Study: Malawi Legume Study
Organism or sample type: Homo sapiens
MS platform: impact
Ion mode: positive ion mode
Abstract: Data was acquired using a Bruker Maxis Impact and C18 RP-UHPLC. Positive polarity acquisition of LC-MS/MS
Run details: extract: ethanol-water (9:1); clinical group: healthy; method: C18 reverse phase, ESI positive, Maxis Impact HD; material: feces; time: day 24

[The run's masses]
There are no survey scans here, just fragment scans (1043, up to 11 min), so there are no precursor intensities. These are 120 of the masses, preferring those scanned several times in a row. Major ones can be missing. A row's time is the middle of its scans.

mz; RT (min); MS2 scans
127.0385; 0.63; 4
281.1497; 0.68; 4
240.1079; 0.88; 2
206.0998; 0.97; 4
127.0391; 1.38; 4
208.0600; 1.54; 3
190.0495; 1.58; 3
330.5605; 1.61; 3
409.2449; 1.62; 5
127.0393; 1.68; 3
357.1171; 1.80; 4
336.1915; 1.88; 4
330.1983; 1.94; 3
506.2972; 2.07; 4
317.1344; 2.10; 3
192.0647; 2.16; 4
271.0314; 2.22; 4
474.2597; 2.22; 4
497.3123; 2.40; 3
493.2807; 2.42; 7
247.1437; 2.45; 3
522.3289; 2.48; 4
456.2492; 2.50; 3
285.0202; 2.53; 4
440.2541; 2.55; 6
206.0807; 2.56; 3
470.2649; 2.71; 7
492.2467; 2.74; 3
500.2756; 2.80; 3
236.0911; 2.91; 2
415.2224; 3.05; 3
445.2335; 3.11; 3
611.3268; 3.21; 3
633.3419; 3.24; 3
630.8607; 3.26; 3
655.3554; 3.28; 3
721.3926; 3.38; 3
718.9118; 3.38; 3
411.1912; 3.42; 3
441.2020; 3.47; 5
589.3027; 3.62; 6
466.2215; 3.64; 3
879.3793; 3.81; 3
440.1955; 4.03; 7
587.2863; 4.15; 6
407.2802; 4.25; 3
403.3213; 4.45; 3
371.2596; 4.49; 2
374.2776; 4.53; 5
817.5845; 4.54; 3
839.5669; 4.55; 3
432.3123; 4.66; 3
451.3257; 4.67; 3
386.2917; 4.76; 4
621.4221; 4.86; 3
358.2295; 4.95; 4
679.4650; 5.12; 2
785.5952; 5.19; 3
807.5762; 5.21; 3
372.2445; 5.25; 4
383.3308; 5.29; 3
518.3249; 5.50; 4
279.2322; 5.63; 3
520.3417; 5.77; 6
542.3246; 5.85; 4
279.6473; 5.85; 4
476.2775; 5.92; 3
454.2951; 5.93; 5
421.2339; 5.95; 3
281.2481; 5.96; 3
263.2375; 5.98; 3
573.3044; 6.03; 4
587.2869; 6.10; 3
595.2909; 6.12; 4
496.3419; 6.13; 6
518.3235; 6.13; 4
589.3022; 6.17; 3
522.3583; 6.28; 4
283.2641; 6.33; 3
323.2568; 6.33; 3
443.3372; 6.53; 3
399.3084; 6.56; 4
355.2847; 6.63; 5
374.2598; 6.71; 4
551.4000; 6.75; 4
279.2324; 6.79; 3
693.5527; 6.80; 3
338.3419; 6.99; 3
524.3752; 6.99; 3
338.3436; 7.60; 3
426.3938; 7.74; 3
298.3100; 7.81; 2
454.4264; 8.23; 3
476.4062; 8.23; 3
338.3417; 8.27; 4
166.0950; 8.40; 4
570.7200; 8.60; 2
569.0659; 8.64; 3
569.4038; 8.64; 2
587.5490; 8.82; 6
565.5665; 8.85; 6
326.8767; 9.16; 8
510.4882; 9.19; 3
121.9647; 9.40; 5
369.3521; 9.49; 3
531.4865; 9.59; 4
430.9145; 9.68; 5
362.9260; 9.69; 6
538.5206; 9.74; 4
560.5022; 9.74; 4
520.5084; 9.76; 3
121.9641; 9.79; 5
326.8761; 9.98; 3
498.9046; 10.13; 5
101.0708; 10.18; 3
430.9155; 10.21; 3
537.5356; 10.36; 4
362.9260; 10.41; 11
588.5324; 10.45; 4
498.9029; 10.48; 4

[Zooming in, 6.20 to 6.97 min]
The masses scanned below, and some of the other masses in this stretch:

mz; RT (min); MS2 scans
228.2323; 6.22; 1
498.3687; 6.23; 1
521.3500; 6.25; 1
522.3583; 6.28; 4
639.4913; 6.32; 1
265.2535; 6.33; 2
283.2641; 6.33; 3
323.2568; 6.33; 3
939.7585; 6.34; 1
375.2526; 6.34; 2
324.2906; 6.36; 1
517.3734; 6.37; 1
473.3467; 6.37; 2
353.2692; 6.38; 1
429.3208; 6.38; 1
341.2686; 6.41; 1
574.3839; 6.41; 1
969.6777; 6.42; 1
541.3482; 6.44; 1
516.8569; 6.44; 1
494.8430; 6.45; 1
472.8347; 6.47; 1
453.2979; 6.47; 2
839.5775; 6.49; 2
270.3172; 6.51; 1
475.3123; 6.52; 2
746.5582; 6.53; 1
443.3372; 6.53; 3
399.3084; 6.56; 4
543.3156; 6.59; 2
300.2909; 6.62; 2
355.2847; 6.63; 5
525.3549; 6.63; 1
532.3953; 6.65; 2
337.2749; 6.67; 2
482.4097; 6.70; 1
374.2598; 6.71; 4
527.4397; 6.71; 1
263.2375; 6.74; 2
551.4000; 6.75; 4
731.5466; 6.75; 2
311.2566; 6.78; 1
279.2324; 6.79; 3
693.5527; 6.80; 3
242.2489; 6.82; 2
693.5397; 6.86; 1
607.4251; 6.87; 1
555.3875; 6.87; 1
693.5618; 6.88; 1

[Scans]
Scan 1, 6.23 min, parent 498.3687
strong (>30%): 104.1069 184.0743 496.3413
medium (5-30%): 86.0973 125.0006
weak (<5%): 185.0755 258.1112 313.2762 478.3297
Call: By mass alone: 104.1069 C5H14NO+, 86.0973 C5H12N+. Often a marker: 104.1069 (choline); isomers are possible.

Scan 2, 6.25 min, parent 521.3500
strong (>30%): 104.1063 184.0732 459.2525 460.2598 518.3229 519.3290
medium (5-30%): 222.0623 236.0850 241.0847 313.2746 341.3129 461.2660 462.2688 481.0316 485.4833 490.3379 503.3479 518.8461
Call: By mass alone: 104.1063 C5H14NO+. Often a marker: 104.1063 (choline); isomers are possible.

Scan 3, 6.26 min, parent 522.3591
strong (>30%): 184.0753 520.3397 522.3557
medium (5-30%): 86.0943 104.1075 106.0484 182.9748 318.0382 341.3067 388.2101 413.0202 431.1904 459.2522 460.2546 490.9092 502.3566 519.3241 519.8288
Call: Best ion formula, uncertain: C26H53NO7P+. Confidence 0.58.
Annotated peaks:
104.1075: C5H14NO+
184.0753: C12H10NO+
341.3067: C21H41O3+
522.3557: precursor

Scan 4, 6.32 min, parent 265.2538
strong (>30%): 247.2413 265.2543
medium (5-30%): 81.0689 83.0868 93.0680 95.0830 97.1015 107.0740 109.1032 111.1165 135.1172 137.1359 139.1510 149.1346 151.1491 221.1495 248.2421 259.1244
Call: Ion formula C18H33O+; adduct and structure open. A better scan would help confirm this. Confidence 0.96.
Annotated peaks:
81.0689: C6H9+
83.0868: C6H11+
97.1015: C7H13+
111.1165: C8H15+
135.1172: C10H15+
151.1491: C11H19+
247.2413: C18H31+
265.2543: precursor

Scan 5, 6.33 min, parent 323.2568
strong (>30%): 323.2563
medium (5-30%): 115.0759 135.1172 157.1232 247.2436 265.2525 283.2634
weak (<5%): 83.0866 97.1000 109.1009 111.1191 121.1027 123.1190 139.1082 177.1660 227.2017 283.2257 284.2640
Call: Best ion formula, uncertain: C18H36NaO3+. Confidence 0.85.
Annotated peaks:
83.0866: C6H11+
97.1000: C7H13+
109.1009: C8H13+
115.0759: C6H11O2+
135.1172: C10H15+
139.1082: C7H16NaO+
157.1232: C9H17O2+
227.2017: C14H27O2+
247.2436: C18H31+
265.2525: C18H33O+
283.2634: C18H35O2+
323.2563: precursor

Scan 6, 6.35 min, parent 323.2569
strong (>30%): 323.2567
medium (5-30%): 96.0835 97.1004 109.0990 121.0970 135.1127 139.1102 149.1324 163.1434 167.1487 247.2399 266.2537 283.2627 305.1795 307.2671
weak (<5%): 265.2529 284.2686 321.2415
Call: Ion formula C20H35O3+; adduct and structure open. A better scan would help confirm this.

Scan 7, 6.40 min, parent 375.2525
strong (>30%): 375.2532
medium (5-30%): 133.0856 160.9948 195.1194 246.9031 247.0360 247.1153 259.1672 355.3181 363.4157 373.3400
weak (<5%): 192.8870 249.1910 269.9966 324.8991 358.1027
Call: Best ion formula, uncertain: C21H36NaO4+. This ion alone may not settle the call.

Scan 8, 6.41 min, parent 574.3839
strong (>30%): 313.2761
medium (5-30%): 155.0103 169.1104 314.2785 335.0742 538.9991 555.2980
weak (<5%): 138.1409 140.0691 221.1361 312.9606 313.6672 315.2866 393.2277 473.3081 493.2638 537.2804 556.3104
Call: Likely formula C28H58NO7P ([M+Na]+, ion C28H58NNaO7P+). This ion alone may not settle the call. Confidence 0.81.

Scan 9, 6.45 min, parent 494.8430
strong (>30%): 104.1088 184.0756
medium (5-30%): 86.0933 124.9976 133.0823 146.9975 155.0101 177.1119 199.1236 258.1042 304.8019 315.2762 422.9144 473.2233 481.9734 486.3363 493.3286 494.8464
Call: Unknown.

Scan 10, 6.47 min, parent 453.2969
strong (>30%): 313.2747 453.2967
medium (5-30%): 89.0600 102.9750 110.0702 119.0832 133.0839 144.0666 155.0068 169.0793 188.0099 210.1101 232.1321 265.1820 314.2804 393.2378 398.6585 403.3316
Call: Best ion formula, uncertain: C22H46O7P+. Confidence 0.62.
Annotated peaks:
89.0600: C4H9O2+
313.2747: C19H37O3+
393.2378: C19H38O6P+
453.2967: precursor
Chance of each structure for C22H45O7P [M+H]+:
39% CCCCCCCCCCCCCCCC(=O)OCC(O)COP(=O)(O)OCCC
61% none of these

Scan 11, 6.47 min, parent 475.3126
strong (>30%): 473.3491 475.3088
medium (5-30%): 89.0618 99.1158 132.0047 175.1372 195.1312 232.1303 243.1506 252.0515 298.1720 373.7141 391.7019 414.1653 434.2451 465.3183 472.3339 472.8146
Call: By mass alone: 99.1158 C7H15+.

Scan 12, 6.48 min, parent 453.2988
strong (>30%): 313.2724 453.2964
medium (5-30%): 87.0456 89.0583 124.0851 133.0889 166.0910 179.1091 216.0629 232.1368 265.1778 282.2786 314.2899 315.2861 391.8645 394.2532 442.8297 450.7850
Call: Best ion formula, uncertain: C27H42NaO4+. This ion alone may not settle the call.

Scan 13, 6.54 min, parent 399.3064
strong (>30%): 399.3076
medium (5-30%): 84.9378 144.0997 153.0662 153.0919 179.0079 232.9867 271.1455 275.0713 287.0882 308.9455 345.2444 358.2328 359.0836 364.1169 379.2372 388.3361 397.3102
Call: Best ion formula, uncertain: C21H44NaO5+. This ion alone may not settle the call.

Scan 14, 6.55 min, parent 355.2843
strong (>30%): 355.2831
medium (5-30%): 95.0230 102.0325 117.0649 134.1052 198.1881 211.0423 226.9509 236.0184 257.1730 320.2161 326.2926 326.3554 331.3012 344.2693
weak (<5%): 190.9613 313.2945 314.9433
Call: Best ion formula, uncertain: C21H39O4+. A better scan would help confirm this.

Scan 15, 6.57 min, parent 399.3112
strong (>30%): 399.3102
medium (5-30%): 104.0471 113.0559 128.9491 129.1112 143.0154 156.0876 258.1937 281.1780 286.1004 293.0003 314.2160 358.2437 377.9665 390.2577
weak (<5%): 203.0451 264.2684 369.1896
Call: Best ion formula, uncertain: C21H44NaO5+. This ion alone may not settle the call.

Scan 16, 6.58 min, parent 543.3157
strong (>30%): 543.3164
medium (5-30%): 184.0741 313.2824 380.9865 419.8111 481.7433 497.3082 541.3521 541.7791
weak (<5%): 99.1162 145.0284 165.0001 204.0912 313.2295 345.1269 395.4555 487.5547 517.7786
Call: Neutral losses: CH2O2 to 497.3082. By mass alone: 99.1162 C7H15+.

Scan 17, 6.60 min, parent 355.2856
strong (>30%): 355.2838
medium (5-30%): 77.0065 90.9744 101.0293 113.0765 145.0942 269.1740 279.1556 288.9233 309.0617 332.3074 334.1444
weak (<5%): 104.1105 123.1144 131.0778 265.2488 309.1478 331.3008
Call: Ion formula C21H39O4+; adduct and structure open. A better scan would help confirm this.

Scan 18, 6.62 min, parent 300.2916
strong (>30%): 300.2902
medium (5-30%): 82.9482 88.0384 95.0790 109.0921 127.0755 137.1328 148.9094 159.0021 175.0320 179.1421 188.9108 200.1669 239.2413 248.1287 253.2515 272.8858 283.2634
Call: Ion formula C18H38NO2+; adduct and structure open. A better scan would help confirm this.

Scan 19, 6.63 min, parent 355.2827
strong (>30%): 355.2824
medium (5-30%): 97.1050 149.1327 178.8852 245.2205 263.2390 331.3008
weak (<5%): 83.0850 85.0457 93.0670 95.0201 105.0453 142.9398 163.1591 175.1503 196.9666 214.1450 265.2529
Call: Ion formula C21H39O4+; adduct and structure open. A better scan would help confirm this.

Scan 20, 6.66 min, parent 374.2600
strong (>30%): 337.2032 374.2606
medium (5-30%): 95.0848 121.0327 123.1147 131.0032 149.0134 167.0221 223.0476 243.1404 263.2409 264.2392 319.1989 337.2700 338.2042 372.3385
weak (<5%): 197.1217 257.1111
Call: No confident match or formula.

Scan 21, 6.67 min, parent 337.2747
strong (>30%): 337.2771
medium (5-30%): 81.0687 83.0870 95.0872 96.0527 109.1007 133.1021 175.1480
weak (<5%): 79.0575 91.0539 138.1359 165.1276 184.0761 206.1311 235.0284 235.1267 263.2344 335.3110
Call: By mass alone: 133.1021 C10H13+, 91.0539 C7H7+. Often a marker: 91.0539 (benzyl or tropylium); isomers are possible.

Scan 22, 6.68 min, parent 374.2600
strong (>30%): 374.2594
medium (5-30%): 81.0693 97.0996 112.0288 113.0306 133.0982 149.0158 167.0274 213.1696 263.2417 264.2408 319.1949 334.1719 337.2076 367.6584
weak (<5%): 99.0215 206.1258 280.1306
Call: Unassigned.

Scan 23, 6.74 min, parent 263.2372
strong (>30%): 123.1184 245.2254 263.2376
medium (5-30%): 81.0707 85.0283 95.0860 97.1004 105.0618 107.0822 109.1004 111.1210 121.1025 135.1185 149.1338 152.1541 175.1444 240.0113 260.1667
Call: Ion formula C18H31O+; adduct and structure open.

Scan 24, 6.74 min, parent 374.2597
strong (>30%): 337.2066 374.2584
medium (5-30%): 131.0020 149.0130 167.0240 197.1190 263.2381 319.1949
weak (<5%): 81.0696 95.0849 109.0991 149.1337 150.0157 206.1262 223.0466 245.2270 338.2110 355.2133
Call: By mass alone: 149.1337 C11H17+, 81.0696 C6H9+.

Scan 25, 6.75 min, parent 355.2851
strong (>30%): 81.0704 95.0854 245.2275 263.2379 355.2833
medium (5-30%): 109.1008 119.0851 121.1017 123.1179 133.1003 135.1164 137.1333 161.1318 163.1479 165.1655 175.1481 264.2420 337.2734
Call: Likely formula C21H38O4 ([M+H]+, ion C21H39O4+). Confidence 0.93.
Annotated peaks:
81.0704: C6H9+
95.0854: C7H11+
109.1008: C8H13+
119.0851: C9H11+
121.1017: C9H13+
123.1179: C9H15+
133.1003: C10H13+
135.1164: C10H15+
137.1333: C10H17+
161.1318: C12H17+
163.1479: C12H19+
175.1481: C13H19+
245.2275: C18H29+
263.2379: C18H31O+
337.2734: C21H37O3+
355.2833: precursor

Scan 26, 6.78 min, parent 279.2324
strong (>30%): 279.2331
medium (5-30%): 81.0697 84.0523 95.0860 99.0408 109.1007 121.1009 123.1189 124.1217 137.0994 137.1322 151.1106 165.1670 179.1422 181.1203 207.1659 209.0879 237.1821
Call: Ion formula C18H31O2+; adduct and structure open.

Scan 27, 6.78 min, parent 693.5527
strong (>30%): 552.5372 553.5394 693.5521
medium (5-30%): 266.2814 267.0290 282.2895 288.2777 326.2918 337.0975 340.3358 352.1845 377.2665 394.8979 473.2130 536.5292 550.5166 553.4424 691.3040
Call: Likely formula C37H77N2O7P ([M+H]+, ion C37H78N2O7P+). Confidence 0.84. Class: Organic phosphoric acids and derivatives. A better scan would help confirm this.
Annotated peaks:
550.5166: C35H68NO3+
552.5372: C35H70NO3+
693.5521: precursor

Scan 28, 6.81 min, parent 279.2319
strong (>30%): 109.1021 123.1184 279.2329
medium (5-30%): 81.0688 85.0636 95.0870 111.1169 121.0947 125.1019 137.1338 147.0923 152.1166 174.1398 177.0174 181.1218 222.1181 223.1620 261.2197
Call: Ion formula C18H31O2+; adduct and structure open.

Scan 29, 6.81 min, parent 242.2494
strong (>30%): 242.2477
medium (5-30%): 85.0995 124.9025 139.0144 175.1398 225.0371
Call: Best ion formula, uncertain: C15H32NO+. A better scan would help confirm this.

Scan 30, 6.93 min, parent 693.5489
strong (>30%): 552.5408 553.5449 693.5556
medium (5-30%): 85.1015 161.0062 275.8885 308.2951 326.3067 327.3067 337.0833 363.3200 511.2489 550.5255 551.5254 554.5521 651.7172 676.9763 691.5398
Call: Likely formula C37H77N2O7P ([M+H]+, ion C37H78N2O7P+). Confidence 0.86. Class: Organic phosphoric acids and derivatives. A better scan would help confirm this.
Annotated peaks:
85.1015: C6H13+
308.2951: C20H38NO+
326.3067: C20H40NO2+
327.3067: C24H39+
554.5521: C35H72NO3+
693.5556: precursor

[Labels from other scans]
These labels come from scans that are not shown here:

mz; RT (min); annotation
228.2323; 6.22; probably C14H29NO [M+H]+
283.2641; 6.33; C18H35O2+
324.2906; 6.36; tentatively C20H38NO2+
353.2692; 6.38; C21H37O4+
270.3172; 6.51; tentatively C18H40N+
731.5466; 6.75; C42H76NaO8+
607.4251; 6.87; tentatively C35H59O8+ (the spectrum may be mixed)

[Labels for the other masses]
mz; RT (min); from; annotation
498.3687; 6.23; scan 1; unassigned
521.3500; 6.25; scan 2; unassigned
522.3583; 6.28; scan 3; tentatively C26H53NO7P+
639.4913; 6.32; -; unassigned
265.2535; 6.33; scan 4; probably C18H33O+
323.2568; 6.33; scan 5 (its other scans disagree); tentatively C18H36NaO3+
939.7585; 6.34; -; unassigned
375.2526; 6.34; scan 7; tentatively C21H36NaO4+
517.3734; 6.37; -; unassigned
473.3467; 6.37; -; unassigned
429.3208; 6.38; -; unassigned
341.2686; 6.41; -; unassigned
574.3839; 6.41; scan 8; probably C28H58NO7P [M+Na]+
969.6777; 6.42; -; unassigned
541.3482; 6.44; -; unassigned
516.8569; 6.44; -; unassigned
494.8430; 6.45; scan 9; unassigned
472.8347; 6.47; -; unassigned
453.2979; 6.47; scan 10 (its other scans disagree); tentatively C22H46O7P+
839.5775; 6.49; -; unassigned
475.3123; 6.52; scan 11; unassigned
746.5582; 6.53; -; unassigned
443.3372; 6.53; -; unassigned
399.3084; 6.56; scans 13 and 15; tentatively C21H44NaO5+
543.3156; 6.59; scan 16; unassigned
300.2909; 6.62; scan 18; probably C18H38NO2+
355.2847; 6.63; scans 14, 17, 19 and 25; probably C21H38O4 [M+H]+
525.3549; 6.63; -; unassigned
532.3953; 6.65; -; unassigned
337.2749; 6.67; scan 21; unassigned
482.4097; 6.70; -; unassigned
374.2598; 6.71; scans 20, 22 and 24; unassigned
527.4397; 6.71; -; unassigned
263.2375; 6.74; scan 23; probably C18H31O+
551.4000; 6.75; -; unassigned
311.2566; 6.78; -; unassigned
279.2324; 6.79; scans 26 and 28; probably C18H31O2+
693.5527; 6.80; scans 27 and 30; probably C37H77N2O7P [M+H]+
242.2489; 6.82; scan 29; tentatively C15H32NO+
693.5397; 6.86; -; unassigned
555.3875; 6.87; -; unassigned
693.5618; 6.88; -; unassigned